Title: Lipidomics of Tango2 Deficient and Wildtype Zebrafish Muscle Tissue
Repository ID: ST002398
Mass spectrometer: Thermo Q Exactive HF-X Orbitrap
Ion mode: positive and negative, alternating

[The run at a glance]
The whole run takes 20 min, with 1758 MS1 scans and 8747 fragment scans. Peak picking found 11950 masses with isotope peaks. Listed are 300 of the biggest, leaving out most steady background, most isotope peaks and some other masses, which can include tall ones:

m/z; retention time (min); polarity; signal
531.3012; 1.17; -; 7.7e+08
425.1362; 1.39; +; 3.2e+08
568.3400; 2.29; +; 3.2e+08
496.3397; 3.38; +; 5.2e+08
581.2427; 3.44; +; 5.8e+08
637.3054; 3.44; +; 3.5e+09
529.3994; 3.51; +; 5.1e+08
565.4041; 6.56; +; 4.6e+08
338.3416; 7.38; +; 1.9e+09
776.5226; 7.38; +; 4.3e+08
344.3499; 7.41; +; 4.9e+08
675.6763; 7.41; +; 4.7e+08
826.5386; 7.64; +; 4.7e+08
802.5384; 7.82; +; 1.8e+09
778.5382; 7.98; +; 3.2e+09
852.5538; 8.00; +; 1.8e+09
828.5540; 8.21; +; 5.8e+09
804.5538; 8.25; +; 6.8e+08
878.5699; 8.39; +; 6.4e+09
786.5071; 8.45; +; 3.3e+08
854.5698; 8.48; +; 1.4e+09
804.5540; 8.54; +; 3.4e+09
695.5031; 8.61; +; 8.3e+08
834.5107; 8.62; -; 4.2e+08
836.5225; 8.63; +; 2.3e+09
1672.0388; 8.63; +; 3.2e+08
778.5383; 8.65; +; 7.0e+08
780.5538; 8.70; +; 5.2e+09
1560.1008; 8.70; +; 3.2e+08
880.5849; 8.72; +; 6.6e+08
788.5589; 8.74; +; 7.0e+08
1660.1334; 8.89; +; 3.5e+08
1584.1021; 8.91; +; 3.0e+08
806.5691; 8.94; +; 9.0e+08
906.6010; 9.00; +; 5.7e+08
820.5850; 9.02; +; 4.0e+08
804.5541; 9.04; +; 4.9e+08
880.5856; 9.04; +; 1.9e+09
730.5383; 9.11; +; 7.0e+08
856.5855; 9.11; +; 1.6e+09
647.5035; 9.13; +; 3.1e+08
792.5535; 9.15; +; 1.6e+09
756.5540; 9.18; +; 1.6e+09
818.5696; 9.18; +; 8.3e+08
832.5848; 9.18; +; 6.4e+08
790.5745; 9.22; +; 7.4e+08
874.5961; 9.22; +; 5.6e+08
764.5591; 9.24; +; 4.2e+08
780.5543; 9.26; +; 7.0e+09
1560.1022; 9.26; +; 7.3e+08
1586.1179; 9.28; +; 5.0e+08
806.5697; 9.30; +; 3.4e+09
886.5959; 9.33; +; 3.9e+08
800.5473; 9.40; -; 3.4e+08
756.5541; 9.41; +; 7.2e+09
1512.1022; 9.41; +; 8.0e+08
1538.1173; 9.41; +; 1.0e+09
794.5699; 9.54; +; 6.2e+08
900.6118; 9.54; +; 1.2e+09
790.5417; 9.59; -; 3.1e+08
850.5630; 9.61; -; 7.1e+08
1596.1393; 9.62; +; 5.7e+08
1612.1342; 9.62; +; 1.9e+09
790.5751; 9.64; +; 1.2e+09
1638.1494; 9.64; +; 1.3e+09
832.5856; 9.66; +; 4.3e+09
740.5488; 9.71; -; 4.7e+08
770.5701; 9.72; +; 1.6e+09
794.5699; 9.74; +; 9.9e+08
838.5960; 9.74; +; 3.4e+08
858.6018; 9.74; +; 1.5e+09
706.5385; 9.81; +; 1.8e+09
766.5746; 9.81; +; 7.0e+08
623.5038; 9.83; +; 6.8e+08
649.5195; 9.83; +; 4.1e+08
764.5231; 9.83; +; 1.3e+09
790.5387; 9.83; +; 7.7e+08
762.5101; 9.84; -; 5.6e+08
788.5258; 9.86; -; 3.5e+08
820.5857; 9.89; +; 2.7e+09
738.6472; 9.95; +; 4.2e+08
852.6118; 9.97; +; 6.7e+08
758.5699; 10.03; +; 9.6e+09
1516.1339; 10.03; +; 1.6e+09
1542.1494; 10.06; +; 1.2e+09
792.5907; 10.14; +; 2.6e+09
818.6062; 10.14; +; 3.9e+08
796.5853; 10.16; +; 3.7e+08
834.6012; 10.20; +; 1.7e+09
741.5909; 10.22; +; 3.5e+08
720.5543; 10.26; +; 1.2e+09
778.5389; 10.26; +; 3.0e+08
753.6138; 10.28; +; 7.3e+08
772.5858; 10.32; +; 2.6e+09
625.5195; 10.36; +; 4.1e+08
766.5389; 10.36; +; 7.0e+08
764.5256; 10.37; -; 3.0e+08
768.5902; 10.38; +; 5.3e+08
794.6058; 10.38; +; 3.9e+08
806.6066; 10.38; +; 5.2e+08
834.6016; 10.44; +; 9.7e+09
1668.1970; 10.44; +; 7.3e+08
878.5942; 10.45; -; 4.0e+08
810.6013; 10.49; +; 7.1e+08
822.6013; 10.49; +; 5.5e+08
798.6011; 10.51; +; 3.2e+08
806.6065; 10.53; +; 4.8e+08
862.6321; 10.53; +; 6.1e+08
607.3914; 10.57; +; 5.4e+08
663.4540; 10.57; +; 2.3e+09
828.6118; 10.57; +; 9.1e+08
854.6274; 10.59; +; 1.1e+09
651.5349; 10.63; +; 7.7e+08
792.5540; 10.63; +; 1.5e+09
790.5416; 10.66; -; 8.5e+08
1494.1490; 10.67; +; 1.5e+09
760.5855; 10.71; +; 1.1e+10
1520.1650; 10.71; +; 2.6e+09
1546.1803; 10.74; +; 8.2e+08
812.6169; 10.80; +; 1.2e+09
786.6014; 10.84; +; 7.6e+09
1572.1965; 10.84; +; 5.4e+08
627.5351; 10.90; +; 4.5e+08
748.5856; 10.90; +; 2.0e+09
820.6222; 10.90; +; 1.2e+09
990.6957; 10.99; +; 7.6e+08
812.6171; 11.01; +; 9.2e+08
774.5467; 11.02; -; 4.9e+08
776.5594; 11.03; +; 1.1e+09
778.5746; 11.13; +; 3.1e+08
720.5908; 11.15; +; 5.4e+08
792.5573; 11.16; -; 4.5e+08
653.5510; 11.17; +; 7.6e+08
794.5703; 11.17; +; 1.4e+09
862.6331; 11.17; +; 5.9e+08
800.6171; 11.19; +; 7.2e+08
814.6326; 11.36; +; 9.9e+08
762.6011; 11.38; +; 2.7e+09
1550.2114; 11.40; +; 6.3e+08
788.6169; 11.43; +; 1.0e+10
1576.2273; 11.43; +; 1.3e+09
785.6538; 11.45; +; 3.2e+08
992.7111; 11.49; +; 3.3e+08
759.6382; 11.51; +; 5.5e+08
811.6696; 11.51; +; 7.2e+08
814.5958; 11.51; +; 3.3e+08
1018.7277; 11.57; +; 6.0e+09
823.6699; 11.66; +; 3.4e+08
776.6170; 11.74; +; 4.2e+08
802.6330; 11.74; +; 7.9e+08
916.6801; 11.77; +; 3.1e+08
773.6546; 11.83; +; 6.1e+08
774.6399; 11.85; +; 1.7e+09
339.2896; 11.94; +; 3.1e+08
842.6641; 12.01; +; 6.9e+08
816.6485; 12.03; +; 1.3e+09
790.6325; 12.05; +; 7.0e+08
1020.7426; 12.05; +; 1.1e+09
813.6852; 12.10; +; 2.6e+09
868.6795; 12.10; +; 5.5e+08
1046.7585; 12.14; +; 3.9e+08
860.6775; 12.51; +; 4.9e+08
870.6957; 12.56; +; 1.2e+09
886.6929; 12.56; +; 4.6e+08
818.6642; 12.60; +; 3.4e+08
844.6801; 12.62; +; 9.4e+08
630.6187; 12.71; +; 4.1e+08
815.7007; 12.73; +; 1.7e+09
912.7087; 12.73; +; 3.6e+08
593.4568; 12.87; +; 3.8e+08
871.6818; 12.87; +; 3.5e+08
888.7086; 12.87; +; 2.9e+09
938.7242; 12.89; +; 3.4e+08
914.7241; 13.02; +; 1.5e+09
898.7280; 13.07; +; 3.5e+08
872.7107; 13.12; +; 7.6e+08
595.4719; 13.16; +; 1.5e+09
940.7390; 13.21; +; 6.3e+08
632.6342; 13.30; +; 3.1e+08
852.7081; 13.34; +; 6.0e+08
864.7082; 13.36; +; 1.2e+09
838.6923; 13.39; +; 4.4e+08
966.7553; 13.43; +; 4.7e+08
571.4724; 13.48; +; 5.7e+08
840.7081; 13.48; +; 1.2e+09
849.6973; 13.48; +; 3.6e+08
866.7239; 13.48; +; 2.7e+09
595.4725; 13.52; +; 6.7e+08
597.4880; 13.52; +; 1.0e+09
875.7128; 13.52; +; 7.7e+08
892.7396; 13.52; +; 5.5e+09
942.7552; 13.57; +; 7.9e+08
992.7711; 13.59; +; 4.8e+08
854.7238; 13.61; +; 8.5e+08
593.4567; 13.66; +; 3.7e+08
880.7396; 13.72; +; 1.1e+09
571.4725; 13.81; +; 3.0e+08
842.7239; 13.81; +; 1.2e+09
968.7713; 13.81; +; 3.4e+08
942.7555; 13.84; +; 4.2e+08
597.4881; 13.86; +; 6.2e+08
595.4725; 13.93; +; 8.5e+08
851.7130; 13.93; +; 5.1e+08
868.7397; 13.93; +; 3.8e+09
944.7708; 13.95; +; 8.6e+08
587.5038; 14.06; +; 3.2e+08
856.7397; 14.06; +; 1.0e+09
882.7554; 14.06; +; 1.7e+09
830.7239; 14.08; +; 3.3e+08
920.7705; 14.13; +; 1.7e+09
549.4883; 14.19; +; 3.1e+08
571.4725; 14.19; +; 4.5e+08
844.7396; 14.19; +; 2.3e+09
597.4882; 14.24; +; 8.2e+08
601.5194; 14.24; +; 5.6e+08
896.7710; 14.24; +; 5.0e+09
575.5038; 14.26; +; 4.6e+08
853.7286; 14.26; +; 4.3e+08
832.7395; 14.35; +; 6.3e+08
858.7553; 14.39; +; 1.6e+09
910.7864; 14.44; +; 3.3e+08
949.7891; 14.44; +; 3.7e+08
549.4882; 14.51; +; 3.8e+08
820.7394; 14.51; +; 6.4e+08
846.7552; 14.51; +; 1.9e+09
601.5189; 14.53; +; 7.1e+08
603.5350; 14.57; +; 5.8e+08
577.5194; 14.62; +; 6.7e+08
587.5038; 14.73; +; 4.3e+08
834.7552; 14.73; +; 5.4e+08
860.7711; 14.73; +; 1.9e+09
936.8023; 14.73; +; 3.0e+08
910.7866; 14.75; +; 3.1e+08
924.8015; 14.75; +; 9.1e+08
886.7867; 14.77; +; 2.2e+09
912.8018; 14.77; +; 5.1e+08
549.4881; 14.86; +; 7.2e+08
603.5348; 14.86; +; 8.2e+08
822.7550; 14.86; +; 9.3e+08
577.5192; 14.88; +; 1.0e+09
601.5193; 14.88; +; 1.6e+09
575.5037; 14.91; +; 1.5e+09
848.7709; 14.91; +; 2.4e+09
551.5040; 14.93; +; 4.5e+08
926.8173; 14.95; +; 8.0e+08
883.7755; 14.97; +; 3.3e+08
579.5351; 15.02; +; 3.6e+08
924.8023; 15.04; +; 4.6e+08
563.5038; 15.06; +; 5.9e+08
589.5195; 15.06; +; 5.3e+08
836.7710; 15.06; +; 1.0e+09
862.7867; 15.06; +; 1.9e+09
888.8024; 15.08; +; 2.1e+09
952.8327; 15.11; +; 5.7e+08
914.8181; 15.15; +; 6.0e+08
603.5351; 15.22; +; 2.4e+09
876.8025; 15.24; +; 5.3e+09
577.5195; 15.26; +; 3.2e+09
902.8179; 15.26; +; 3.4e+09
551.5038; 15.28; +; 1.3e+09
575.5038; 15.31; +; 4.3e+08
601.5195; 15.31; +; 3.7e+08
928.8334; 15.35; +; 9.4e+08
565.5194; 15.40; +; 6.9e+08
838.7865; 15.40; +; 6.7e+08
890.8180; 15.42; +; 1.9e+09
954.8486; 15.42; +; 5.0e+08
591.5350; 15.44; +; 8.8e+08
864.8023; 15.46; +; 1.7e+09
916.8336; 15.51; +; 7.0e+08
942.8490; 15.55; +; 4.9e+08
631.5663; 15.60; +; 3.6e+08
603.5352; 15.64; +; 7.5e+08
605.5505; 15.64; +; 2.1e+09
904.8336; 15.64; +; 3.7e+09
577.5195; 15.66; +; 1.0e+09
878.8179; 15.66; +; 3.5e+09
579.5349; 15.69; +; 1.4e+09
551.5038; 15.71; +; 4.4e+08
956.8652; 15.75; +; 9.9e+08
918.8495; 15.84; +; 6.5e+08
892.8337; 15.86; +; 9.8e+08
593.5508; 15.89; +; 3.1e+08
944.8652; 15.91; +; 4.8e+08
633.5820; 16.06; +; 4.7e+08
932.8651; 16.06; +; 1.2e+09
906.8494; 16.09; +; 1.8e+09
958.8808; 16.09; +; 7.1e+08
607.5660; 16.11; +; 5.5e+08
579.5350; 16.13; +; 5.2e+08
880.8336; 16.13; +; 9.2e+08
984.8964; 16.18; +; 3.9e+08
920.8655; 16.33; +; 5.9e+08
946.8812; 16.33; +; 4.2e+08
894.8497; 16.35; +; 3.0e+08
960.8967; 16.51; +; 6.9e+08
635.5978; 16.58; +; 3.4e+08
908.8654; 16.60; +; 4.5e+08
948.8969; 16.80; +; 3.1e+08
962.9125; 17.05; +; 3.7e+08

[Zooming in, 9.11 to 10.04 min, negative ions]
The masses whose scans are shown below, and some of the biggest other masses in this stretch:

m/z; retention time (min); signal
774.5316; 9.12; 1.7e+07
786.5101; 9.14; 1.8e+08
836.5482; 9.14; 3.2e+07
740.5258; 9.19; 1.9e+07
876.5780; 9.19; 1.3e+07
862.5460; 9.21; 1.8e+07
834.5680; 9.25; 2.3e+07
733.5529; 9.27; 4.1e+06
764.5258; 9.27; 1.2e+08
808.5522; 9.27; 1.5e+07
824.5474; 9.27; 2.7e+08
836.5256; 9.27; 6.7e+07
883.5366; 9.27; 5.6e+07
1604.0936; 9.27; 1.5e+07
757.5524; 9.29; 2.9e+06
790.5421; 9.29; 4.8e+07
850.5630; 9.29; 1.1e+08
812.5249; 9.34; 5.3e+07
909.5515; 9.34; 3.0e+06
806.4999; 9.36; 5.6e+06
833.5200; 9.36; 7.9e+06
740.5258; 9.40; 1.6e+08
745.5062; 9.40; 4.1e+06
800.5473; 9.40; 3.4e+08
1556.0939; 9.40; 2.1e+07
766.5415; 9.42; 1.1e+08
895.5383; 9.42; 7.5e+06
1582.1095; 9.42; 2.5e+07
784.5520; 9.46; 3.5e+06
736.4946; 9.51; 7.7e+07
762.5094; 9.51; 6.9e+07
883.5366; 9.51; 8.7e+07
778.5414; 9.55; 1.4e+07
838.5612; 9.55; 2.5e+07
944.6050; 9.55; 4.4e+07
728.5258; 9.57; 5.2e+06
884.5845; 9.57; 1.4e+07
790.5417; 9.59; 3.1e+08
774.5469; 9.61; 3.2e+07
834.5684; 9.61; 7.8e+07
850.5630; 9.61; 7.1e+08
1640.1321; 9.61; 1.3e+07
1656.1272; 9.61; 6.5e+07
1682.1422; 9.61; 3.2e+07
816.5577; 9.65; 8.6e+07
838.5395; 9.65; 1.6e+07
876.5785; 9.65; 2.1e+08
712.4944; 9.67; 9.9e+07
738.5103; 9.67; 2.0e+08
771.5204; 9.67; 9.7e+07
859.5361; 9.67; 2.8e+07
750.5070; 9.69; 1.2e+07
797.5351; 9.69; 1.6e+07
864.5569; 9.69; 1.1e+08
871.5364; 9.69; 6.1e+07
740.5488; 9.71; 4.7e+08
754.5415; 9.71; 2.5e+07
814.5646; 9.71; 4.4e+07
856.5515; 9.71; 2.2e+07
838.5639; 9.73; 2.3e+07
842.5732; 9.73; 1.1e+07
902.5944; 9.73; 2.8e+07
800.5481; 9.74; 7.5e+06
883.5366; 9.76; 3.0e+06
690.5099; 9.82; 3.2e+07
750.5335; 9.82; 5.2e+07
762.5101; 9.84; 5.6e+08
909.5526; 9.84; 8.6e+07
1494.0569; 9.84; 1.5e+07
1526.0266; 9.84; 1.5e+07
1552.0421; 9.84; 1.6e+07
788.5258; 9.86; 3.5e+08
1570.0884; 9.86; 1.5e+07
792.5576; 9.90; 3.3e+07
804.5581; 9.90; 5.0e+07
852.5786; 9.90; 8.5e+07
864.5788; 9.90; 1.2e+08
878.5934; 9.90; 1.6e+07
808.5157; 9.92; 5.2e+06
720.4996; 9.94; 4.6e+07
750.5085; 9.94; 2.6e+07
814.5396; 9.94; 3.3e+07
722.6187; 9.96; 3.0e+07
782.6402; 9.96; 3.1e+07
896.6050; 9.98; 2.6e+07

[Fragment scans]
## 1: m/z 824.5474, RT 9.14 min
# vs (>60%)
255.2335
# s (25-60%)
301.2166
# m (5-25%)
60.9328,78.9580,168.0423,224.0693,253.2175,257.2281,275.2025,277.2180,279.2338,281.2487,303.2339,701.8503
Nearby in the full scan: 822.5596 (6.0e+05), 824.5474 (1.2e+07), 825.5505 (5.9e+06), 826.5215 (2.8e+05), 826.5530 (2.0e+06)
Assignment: Tentative composition C45H79NO10P-. Confidence 0.64.
Assigned peaks: 253.2175: C16H29O2-; 255.2335: C16H31O2-; 257.2281: C19H29-; 275.2025: C18H27O2-; 277.2180: C18H29O2-; 279.2338: C18H31O2-; 303.2339: C20H31O2-

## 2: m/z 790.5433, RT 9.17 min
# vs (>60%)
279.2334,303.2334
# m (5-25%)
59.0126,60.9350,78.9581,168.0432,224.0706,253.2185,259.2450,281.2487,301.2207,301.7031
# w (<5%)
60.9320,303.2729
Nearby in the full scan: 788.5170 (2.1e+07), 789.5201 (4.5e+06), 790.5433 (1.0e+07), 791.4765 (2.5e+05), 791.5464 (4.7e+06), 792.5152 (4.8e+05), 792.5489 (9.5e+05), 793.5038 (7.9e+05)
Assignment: C45H77NO8P-; most likely C45H78NO8P as [M-H]-. No structure assigned. Confidence 0.95. Likely class: Glycerophospholipids.
Assigned peaks: 168.0432: C4H11NO4P-; 224.0706: C7H15NO5P-; 253.2185: C16H29O2-; 259.2450: C19H31-; 279.2334: C18H31O2-; 303.2334: C20H31O2-

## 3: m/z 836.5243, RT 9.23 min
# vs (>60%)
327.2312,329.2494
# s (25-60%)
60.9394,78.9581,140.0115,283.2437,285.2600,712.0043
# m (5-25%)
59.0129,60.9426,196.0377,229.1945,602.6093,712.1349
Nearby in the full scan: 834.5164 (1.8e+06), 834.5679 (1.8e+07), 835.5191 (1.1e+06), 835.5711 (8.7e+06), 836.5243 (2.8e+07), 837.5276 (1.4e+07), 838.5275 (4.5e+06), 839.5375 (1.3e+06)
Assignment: C49H75NO8P-; most likely C49H76NO8P as [M-H]-. No structure assigned. Confidence 0.95. Likely class: Glycerophospholipids.
Assigned peaks: 140.0115: C2H7NO4P-; 196.0377: C9H8O5-•; 283.2437: C21H31-; 285.2600: C21H33-; 327.2312: C15H36O5P-; 329.2494: C22H33O2-

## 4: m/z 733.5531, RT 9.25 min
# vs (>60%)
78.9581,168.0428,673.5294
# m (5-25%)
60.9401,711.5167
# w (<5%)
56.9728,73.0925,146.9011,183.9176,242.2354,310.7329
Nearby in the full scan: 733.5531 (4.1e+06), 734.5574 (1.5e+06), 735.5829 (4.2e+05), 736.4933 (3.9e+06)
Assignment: sphingomyelin; SM 33:1;O2; C38H77N2O6P; [M+HCOO]-. Sum composition; the individual chains are not resolved.
Assigned peaks: 168.0428: C8H8O4-•

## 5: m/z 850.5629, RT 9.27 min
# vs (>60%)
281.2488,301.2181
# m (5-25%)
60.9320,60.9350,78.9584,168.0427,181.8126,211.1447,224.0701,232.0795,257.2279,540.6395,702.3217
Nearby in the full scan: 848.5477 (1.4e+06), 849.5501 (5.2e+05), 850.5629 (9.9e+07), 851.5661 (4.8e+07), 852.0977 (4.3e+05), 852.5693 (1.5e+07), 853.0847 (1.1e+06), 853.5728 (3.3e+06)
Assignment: C47H81NO10P-; most likely C46H80NO8P as [M+HCOO]-. No structure assigned. Confidence 0.92. Likely class: Glycerophospholipids.
Assigned peaks: 168.0427: C8H8O4-•; 224.0701: C7H15NO5P-; 257.2279: C19H29-; 281.2488: C18H33O2-; 301.2181: C20H29O2-

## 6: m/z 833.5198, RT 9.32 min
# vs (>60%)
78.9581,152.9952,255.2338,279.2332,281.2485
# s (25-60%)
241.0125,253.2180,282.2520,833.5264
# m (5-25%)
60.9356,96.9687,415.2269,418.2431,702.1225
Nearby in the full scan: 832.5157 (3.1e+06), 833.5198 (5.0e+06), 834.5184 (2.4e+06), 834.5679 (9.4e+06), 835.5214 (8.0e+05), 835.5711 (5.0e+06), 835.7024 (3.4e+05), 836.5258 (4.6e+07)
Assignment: Fragments are those of a phosphatidylinositol. Mass fits PI 34:2, C43H79O13P, as [M-H]-.
Assigned peaks: 241.0125: C6H10O8P-; 253.2180: C16H29O2-; 255.2338: C16H31O2-; 279.2332: C18H31O2-; 415.2269: C21H36O6P-; 833.5264: C43H78O13P- precursor

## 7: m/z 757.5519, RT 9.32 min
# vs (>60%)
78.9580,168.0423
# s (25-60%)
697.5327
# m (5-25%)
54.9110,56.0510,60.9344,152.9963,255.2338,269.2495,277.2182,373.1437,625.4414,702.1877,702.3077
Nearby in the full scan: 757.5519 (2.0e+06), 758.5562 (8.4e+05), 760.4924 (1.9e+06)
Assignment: Precursor loses C2H4O2 to 697.5327. By mass alone: 168.0423 C6H6N3O3-, 56.0510 C3H6N-. No confident formula. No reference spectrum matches.

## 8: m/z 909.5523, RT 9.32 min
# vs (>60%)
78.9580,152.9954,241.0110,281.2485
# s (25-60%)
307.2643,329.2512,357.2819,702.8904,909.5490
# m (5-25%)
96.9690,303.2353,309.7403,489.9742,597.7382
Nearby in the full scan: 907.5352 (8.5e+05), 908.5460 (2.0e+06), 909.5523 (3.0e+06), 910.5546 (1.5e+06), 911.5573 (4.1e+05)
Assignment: Ion formula C49H82O13P-; adduct and structure open. A better scan would help confirm this.

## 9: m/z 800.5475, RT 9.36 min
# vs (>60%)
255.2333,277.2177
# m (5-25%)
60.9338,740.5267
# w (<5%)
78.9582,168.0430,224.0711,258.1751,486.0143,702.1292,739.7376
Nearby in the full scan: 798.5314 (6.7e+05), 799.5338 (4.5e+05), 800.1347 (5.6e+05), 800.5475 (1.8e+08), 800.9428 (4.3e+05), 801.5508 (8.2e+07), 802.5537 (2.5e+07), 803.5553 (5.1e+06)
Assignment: Lipid: PC 16:0_18:3 (C42H78NO8P, [M+HCOO]-).
Assigned peaks: 168.0430: C4H11NO4P-; 255.2333: C16H31O2-; 277.2177: C18H29O2-; 740.5267: C41H75NO8P- (C2H4O2 lost)

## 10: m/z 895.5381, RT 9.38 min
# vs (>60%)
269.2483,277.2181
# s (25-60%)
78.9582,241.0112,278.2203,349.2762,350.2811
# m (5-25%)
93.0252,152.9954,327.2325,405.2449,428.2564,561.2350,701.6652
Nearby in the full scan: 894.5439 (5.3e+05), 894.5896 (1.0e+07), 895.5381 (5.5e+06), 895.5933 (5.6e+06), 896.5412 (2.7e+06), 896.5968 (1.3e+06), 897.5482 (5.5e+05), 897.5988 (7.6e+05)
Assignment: Ion formula C48H80O13P-; adduct and structure open. A better scan would help confirm this. The spectrum may be mixed.

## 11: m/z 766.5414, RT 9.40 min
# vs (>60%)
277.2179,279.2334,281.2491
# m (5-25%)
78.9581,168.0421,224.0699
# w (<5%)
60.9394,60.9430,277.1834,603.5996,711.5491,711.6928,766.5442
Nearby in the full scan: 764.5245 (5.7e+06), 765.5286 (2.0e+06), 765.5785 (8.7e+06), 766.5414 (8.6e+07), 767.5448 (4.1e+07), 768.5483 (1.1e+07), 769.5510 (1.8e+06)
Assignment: C43H77NO8P-; most likely C43H78NO8P as [M-H]-. No structure assigned. Confidence 0.98. Likely class: Glycerophospholipids.
Assigned peaks: 224.0699: C7H15NO5P-; 277.2179: C18H29O2-; 279.2334: C18H31O2-; 281.2491: C18H33O2-; 766.5442: C43H77NO8P- precursor

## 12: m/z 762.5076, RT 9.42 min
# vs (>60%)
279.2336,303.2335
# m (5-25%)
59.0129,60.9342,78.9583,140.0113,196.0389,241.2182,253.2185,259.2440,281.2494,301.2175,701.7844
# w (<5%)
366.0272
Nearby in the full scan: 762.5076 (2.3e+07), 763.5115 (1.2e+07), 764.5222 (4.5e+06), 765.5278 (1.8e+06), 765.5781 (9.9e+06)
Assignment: Level 3: PE 18:2_20:4 | C43H74NO8P | [M-H]-.
Assigned peaks: 140.0113: C6H4O4-•; 196.0389: C5H11NO5P-; 241.2182: C15H29O2-; 253.2185: C16H29O2-; 259.2440: C19H31-; 279.2336: C18H31O2-; 281.2494: C18H33O2-; 303.2335: C20H31O2-

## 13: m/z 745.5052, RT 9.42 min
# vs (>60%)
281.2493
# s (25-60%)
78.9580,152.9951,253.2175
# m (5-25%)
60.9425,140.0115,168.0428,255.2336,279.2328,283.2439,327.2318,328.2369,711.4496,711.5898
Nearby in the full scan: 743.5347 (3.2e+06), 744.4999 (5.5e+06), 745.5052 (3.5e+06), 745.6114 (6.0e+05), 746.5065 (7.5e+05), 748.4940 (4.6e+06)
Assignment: Fragments are those of a phosphatidylglycerol (or its isomer BMP). Mass fits PG 16:1_18:1, C40H75O10P, as [M-H]-. Chain lengths come from the fragments; sn-positions and double-bond positions are open.
Assigned peaks: 253.2175: C16H29O2-; 255.2336: C16H31O2-; 281.2493: C18H33O2-; 283.2439: C21H31-; 327.2318: C15H36O5P-

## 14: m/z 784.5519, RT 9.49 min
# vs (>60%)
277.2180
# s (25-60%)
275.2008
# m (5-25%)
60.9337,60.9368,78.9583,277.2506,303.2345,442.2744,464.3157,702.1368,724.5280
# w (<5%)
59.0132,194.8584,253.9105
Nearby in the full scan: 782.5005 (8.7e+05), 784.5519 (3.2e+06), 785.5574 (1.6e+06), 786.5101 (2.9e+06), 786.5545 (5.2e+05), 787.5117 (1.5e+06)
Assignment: Likely the lipid PC O-34:4 (C42H78NO7P, [M+HCOO]-). Confidence 0.71.
Assigned peaks: 59.0132: C2H3O2-; 277.2180: C18H29O2-; 303.2345: C20H31O2-; 442.2744: C23H41NO5P-; 464.3157: C23H47NO6P-

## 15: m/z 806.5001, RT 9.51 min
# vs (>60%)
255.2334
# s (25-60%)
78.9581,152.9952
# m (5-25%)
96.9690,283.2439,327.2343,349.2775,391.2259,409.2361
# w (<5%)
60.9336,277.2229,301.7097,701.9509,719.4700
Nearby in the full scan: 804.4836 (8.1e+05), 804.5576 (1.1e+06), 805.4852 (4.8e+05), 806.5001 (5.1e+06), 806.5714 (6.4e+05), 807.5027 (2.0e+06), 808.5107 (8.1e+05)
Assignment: [M-H]- of PS 38:6, C44H74NO10P. Confidence 0.94.
Assigned peaks: 255.2334: C16H31O2-; 283.2439: C21H31-; 327.2343: C22H31O2-; 349.2775: C22H37O3-; 391.2259: C19H36O6P-; 719.4700: C41H68O8P- (C3H5NO2 lost)

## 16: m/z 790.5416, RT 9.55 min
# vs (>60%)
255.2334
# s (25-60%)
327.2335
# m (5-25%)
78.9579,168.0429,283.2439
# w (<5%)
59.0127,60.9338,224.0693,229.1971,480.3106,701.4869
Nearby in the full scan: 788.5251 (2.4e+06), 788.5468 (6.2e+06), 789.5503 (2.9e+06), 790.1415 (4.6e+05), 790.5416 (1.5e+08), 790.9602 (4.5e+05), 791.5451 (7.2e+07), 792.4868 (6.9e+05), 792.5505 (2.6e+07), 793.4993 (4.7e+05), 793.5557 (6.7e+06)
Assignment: C45H77NO8P-; most likely C45H78NO8P as [M-H]-. No structure assigned. Confidence 0.99.
Possible structures for C45H78NO8P [M-H]- (probability): 22% PE-NMe2(16:0/22:6(4Z,7Z,10Z,13Z,16Z,19Z)), CCC=CCC=CCC=CCC=CCC=CCC=CCCC(=O)OC(COC(=O)CCCCCCCCCCCCCCC)COP(=O)(O)OCCN(C)C; 17% PE-NMe2(22:6(4Z,7Z,10Z,13Z,16Z,19Z)/16:0), CCC=CCC=CCC=CCC=CCC=CCC=CCCC(=O)OCC(COP(=O)(O)OCCN(C)C)OC(=O)CCCCCCCCCCCCCCC; 61% something else
Assigned peaks: 168.0429: C4H11NO4P-; 255.2334: C16H31O2-; 283.2439: C21H31-; 327.2335: C22H31O2-

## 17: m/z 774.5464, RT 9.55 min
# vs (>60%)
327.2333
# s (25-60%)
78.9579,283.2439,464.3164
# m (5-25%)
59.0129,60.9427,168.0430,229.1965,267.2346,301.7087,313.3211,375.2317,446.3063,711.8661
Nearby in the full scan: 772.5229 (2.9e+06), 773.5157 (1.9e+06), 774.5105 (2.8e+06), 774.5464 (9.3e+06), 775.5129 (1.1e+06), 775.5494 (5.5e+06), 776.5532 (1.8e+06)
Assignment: C45H77NO7P-; most likely C45H78NO7P as [M-H]-. No structure assigned. Confidence 0.96. Likely class: Glycerophospholipids.
Assigned peaks: 168.0430: C4H11NO4P-; 229.1965: C17H25-; 267.2346: C17H31O2-; 283.2439: C21H31-; 327.2333: C22H31O2-; 375.2317: C19H36O5P-; 446.3063: C23H45NO5P-; 464.3164: C23H47NO6P-

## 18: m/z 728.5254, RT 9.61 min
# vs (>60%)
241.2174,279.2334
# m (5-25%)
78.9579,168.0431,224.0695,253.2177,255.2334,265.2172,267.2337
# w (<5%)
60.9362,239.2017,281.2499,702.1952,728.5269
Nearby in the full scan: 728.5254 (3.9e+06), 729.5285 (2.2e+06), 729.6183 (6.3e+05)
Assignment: C40H75NO8P-; most likely C40H76NO8P as [M-H]-. No structure assigned. Confidence 0.94. Likely class: Glycerophospholipids.
Assigned peaks: 168.0431: C4H11NO4P-; 224.0695: C7H15NO5P-; 253.2177: C16H29O2-; 255.2334: C16H31O2-; 267.2337: C17H31O2-; 279.2334: C18H31O2-; 728.5269: C40H75NO8P- precursor

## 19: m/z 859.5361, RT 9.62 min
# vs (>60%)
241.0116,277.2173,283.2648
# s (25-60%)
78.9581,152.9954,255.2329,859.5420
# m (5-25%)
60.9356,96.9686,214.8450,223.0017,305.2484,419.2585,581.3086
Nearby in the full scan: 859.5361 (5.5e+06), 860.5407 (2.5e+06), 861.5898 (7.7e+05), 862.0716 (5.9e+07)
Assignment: Fragments are those of a phosphatidylinositol. Mass fits PI 18:0_18:3, C45H81O13P, as [M-H]-.
Assigned peaks: 223.0017: C6H8O7P-; 283.2648: C18H35O2-; 419.2585: C21H40O6P-; 859.5420: C45H80O13P- precursor

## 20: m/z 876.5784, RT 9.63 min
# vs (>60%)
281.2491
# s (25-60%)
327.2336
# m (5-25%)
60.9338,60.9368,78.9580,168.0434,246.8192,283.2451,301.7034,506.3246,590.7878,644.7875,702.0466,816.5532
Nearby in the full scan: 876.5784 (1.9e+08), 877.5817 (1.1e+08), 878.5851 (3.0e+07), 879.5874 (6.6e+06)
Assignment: [M+HCOO]- of PC 18:1_22:6, C48H82NO8P (rule-based lipid annotation).
Assigned peaks: 168.0434: C4H11NO4P-; 281.2491: C18H33O2-; 283.2451: C21H31-; 327.2336: C22H31O2-

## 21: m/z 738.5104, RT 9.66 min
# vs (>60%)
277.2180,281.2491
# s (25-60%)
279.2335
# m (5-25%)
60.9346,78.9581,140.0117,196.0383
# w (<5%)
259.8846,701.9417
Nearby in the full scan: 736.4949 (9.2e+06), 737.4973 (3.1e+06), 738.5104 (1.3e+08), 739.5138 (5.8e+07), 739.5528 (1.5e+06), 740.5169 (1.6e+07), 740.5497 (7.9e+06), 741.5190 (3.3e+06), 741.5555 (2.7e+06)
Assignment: Level 3: PE 36:4 | C41H74NO8P | [M-H]-.
Assigned peaks: 140.0117: C2H7NO4P-; 196.0383: C5H11NO5P-; 277.2180: C18H29O2-; 279.2335: C18H31O2-; 281.2491: C18H33O2-

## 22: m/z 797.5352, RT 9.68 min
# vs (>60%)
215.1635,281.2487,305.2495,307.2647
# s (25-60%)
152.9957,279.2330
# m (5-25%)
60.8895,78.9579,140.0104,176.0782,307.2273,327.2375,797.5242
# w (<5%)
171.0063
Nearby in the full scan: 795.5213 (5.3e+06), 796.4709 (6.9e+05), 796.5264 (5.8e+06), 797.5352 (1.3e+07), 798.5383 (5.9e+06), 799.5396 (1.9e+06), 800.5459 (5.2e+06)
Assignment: Fragments are those of a phosphatidylglycerol (or its isomer BMP). Mass fits PG 38:4, C44H79O10P, as [M-H]-.
Assigned peaks: 152.9957: C3H6O5P-; 171.0063: C3H8O6P-; 305.2495: C20H33O2-; 307.2647: C20H35O2-

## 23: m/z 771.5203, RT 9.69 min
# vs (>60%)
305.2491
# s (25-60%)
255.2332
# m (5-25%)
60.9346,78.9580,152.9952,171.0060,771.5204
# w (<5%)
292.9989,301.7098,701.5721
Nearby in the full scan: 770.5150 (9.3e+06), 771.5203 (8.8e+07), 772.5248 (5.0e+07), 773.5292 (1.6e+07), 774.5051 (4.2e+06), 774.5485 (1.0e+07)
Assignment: Fragments are those of a phosphatidylglycerol (or its isomer BMP). Mass fits PG 16:0_20:3, C42H77O10P, as [M-H]-.
Assigned peaks: 255.2332: C16H31O2-; 305.2491: C20H33O2-; 771.5204: C42H76O10P- precursor

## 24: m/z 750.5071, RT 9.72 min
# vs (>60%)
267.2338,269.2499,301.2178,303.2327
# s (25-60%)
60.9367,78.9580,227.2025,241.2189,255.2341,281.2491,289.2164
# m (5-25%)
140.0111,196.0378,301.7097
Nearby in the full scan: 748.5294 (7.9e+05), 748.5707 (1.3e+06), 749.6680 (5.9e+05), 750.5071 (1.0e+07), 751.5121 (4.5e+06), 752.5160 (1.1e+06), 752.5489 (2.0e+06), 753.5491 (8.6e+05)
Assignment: [M-H]- of PE 37:5, C42H74NO8P (rule-based lipid annotation).
Assigned peaks: 196.0378: C9H8O5-•; 227.2025: C14H27O2-; 241.2189: C15H29O2-; 255.2341: C16H31O2-; 267.2338: C17H31O2-; 269.2499: C17H33O2-; 281.2491: C18H33O2-; 301.2178: C20H29O2-

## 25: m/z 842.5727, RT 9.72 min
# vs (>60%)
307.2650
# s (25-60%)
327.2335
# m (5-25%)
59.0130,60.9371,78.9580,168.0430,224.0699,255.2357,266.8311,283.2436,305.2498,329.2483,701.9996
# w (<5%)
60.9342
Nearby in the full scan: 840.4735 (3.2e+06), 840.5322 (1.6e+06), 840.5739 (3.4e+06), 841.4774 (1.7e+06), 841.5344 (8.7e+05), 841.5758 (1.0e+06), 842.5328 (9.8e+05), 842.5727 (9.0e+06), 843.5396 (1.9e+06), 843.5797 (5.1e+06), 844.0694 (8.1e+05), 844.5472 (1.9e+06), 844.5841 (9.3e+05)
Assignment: Tentative composition C49H81NO8P-. This ion alone may not settle the call. Confidence 0.89.
Assigned peaks: 168.0430: C4H11NO4P-; 224.0699: C7H15NO5P-; 283.2436: C21H31-; 305.2498: C20H33O2-; 307.2650: C20H35O2-; 327.2335: C22H31O2-

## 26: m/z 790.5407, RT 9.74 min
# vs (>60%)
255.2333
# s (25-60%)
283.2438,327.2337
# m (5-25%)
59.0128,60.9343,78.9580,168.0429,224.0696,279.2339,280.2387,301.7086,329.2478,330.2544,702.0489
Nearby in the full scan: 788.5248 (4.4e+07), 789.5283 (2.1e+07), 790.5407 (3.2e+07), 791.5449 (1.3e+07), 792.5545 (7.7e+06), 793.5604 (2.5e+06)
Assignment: C45H77NO8P-; most likely C45H78NO8P as [M-H]-. No structure assigned. Confidence 0.97. Likely class: Glycerophospholipids.
Possible structures for C45H78NO8P [M-H]- (probability): 22% PE-NMe2(16:0/22:6(4Z,7Z,10Z,13Z,16Z,19Z)), CCC=CCC=CCC=CCC=CCC=CCC=CCCC(=O)OC(COC(=O)CCCCCCCCCCCCCCC)COP(=O)(O)OCCN(C)C; 17% PE-NMe2(22:6(4Z,7Z,10Z,13Z,16Z,19Z)/16:0), CCC=CCC=CCC=CCC=CCC=CCC=CCCC(=O)OCC(COP(=O)(O)OCCN(C)C)OC(=O)CCCCCCCCCCCCCCC; 61% something else
Assigned peaks: 168.0429: C4H11NO4P-; 224.0696: C7H15NO5P-; 255.2333: C16H31O2-; 279.2339: C18H31O2-; 283.2438: C21H31-; 327.2337: C22H31O2-

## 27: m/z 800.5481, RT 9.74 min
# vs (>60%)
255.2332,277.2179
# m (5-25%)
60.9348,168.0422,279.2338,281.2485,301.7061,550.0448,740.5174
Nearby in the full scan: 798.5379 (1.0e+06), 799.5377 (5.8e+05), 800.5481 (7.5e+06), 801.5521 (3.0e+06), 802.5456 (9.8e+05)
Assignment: Ion formula C43H79NO10P-; adduct and structure open. Confidence 1.00. Likely class: Glycerophospholipids.
Assigned peaks: 255.2332: C16H31O2-; 277.2179: C18H29O2-; 279.2338: C18H31O2-

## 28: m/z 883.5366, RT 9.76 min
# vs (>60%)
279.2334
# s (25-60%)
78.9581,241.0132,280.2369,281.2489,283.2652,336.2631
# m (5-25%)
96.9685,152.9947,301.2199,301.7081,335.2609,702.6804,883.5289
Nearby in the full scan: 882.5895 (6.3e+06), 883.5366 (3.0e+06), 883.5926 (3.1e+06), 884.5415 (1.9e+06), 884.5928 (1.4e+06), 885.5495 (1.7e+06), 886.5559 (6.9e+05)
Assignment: C47H80O13P-; most likely C47H81O13P as [M-H]-. No structure assigned. Confidence 0.91.
Assigned peaks: 241.0132: C6H10O8P-; 279.2334: C18H31O2-; 281.2489: C18H33O2-; 283.2652: C18H35O2-; 335.2609: C21H35O3-; 883.5289: C47H80O13P- precursor

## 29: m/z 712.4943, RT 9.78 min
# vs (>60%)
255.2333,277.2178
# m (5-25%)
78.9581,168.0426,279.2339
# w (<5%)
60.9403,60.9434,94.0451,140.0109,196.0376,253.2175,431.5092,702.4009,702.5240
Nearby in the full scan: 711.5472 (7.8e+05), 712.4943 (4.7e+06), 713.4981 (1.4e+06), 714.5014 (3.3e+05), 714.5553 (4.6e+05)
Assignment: Fragments are those of a phosphatidylethanolamine. Mass fits PE 16:0_18:3, C39H72NO8P, as [M-H]-.
Assigned peaks: 253.2175: C16H29O2-; 255.2333: C16H31O2-; 277.2178: C18H29O2-; 279.2339: C18H31O2-

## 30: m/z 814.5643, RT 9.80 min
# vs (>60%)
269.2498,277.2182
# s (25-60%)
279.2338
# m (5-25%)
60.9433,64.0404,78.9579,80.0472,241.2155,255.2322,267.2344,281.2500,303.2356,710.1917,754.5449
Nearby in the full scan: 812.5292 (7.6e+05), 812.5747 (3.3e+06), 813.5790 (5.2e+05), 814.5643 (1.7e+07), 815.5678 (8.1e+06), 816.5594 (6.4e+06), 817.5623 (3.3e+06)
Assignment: PC 17:0_18:3, C43H80NO8P, [M+HCOO]-; phosphatidylcholine by its class-specific fragments.
Assigned peaks: 64.0404: CH6NO2-; 267.2344: C17H31O2-; 269.2498: C17H33O2-; 277.2182: C18H29O2-; 279.2338: C18H31O2-; 281.2500: C18H33O2-; 754.5449: C42H77NO8P- (C2H4O2 lost)

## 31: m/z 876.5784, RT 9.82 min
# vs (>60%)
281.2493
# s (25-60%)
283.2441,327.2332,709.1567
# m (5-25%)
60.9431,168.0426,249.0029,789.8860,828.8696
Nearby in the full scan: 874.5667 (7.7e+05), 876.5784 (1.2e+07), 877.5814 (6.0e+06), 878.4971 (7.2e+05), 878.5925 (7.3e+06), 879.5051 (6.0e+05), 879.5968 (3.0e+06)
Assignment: C49H83NO10P-; most likely C48H82NO8P as [M+HCOO]-. No structure assigned. Confidence 0.91. Likely class: Glycerophospholipids.
Assigned peaks: 168.0426: C8H8O4-•; 249.0029: C4H10O10P-; 281.2493: C18H33O2-; 283.2441: C21H31-; 327.2332: C15H36O5P-

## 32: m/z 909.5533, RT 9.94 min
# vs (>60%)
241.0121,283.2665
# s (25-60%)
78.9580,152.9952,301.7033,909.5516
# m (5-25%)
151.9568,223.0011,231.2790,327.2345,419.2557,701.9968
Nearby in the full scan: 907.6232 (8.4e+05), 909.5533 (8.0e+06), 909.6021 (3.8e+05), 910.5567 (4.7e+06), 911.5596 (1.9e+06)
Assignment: PI 18:0_22:6, C49H83O13P, [M-H]-; phosphatidylinositol by its class-specific fragments.
Assigned peaks: 241.0121: C6H10O8P-; 283.2665: C18H35O2-; 327.2345: C22H31O2-; 909.5516: C49H82O13P- precursor

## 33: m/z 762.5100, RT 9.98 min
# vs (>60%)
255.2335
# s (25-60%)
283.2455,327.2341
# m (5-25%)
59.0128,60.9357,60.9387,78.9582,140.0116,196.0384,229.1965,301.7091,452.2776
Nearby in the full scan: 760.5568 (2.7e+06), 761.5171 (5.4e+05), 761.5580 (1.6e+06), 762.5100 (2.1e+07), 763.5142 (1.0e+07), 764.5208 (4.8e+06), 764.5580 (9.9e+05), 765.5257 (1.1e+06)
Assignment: [M-H]- of PE 16:0_22:6, C43H74NO8P (rule-based lipid annotation).
Assigned peaks: 140.0116: C2H7NO4P-; 196.0384: C5H11NO5P-; 229.1965: C17H25-; 255.2335: C16H31O2-; 327.2341: C22H31O2-

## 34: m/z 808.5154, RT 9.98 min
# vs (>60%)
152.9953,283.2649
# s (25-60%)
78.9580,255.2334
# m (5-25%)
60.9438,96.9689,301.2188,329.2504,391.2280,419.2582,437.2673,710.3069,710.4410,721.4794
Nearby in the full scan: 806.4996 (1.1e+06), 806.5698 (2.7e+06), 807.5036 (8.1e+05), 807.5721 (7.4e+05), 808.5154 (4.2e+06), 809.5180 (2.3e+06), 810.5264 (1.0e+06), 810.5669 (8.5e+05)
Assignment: Ion formula C44H75NO10P-; adduct and structure open. Confidence 0.99. Likely class: Glycerophospholipids.
Assigned peaks: 255.2334: C16H31O2-; 283.2649: C18H35O2-; 301.2188: C20H29O2-; 329.2504: C22H33O2-; 391.2280: C19H36O6P-; 419.2582: C21H40O6P-; 710.4410: C38H65NO9P- (C6H10O lost)

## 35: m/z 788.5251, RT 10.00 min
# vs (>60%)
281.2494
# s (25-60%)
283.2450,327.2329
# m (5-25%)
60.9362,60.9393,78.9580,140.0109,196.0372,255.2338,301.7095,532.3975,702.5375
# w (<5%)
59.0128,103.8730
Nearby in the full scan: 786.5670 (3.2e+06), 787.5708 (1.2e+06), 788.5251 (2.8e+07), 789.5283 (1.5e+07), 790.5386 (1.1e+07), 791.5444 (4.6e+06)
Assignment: C45H75NO8P-; most likely C45H76NO8P as [M-H]-. No structure assigned. Confidence 0.97.
Assigned peaks: 255.2338: C16H31O2-; 281.2494: C18H33O2-; 283.2450: C21H31-; 327.2329: C15H36O5P-

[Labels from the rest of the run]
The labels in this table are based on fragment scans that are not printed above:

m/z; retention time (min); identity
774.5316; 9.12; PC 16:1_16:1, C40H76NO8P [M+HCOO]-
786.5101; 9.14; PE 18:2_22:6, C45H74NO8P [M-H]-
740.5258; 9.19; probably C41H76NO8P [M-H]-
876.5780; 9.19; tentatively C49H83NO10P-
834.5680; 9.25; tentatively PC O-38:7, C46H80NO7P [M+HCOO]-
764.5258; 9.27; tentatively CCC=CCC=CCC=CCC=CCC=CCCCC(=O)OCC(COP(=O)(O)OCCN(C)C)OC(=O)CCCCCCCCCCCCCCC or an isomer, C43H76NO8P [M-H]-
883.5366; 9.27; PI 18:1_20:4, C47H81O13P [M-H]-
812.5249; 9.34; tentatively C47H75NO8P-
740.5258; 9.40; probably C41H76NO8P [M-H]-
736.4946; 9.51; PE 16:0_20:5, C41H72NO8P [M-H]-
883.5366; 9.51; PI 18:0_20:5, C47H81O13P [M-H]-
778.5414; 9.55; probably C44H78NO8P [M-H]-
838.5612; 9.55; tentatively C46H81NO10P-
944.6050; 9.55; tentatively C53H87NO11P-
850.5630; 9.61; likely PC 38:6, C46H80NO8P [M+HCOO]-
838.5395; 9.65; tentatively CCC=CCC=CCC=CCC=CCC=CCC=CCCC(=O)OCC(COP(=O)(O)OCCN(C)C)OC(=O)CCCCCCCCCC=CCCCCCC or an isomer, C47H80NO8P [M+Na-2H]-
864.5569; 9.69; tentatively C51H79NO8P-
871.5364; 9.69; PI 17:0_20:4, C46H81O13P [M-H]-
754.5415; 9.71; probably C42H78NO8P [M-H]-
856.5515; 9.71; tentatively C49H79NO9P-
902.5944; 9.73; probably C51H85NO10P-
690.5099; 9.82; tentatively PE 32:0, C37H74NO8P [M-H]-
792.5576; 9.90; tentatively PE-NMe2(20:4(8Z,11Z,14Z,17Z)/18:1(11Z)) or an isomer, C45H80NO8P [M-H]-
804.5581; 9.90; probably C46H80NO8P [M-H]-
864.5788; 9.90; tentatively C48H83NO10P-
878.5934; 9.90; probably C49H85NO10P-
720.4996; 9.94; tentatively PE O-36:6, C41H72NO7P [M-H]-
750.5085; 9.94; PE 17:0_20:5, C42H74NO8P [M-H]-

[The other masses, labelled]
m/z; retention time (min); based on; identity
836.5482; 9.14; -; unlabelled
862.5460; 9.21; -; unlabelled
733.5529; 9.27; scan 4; SM 33:1;O2, C38H77N2O6P [M+HCOO]-
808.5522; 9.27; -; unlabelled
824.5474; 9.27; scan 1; tentatively C45H79NO10P-
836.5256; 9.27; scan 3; probably C49H76NO8P [M-H]-
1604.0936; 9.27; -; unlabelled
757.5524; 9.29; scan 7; unlabelled
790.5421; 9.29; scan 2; probably C45H78NO8P [M-H]-
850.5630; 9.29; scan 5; probably C46H80NO8P [M+HCOO]-
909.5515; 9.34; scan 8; probably C49H82O13P-
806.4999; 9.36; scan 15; PS 38:6, C44H74NO10P [M-H]-
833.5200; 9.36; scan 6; PI 34:2, C43H79O13P [M-H]-
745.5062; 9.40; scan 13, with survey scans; probably an isotope peak of 744.4999, and not the ion that its scan alone suggests
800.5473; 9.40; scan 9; PC 16:0_18:3, C42H78NO8P [M+HCOO]-
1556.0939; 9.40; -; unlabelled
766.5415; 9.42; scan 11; probably C43H78NO8P [M-H]-
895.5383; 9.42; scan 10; probably C48H80O13P- (the spectrum may be mixed)
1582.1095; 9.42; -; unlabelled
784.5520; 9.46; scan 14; likely PC O-34:4, C42H78NO7P [M+HCOO]-
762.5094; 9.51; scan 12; PE 18:2_20:4, C43H74NO8P [M-H]-
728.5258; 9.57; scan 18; probably C40H76NO8P [M-H]-
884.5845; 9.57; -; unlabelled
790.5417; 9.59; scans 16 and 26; probably C45H78NO8P [M-H]-
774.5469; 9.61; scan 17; probably C45H78NO7P [M-H]-
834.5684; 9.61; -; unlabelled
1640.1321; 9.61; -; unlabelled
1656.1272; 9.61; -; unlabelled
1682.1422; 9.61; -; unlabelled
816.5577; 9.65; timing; probably [M-H]- of the molecule that gives 838.5395 (C47H80NO8P)
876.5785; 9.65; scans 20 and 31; PC 18:1_22:6, C48H82NO8P [M+HCOO]-
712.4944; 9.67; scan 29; PE 16:0_18:3, C39H72NO8P [M-H]-
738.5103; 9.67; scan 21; PE 36:4, C41H74NO8P [M-H]-
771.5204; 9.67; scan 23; PG 16:0_20:3 or its isomer BMP, C42H77O10P [M-H]-
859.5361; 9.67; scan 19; PI 18:0_18:3, C45H81O13P [M-H]-
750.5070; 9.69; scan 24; PE 37:5, C42H74NO8P [M-H]-
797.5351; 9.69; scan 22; PG 38:4 or its isomer BMP, C44H79O10P [M-H]-
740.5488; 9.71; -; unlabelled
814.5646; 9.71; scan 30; PC 17:0_18:3, C43H80NO8P [M+HCOO]-
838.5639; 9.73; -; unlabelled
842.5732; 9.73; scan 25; tentatively C49H81NO8P-
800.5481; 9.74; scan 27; C43H79NO10P-
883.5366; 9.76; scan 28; probably C47H81O13P [M-H]-
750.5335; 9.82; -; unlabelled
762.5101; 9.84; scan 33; PE 16:0_22:6, C43H74NO8P [M-H]-
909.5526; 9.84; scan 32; PI 18:0_22:6, C49H83O13P [M-H]-
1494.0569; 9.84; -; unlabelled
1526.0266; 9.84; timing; probably [2M-H]- of the molecule that gives 762.5101 (PE 16:0_22:6)
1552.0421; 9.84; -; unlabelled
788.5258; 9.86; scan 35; probably C45H76NO8P [M-H]-
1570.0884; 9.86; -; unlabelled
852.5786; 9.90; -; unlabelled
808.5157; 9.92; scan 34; C44H75NO10P-
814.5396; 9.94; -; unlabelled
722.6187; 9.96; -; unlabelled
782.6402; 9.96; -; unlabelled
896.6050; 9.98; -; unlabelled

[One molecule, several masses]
- At 9.65 min, 2 masses probably come from one molecule, tentatively CCC=CCC=CCC=CCC=CCC=CCC=CCCC(=O)OCC(COP(=O)(O)OCCN(C)C)OC(=O)CCCCCCCCCC=CCCCCCC or an isomer (C47H80NO8P): 838.5395 [M+Na-2H]- and 816.5577 [M-H]-.
- At 9.84 min, 2 masses probably come from one molecule, PE 16:0_22:6 (C43H74NO8P): 762.5101 [M-H]- and 1526.0266 [2M-H]-.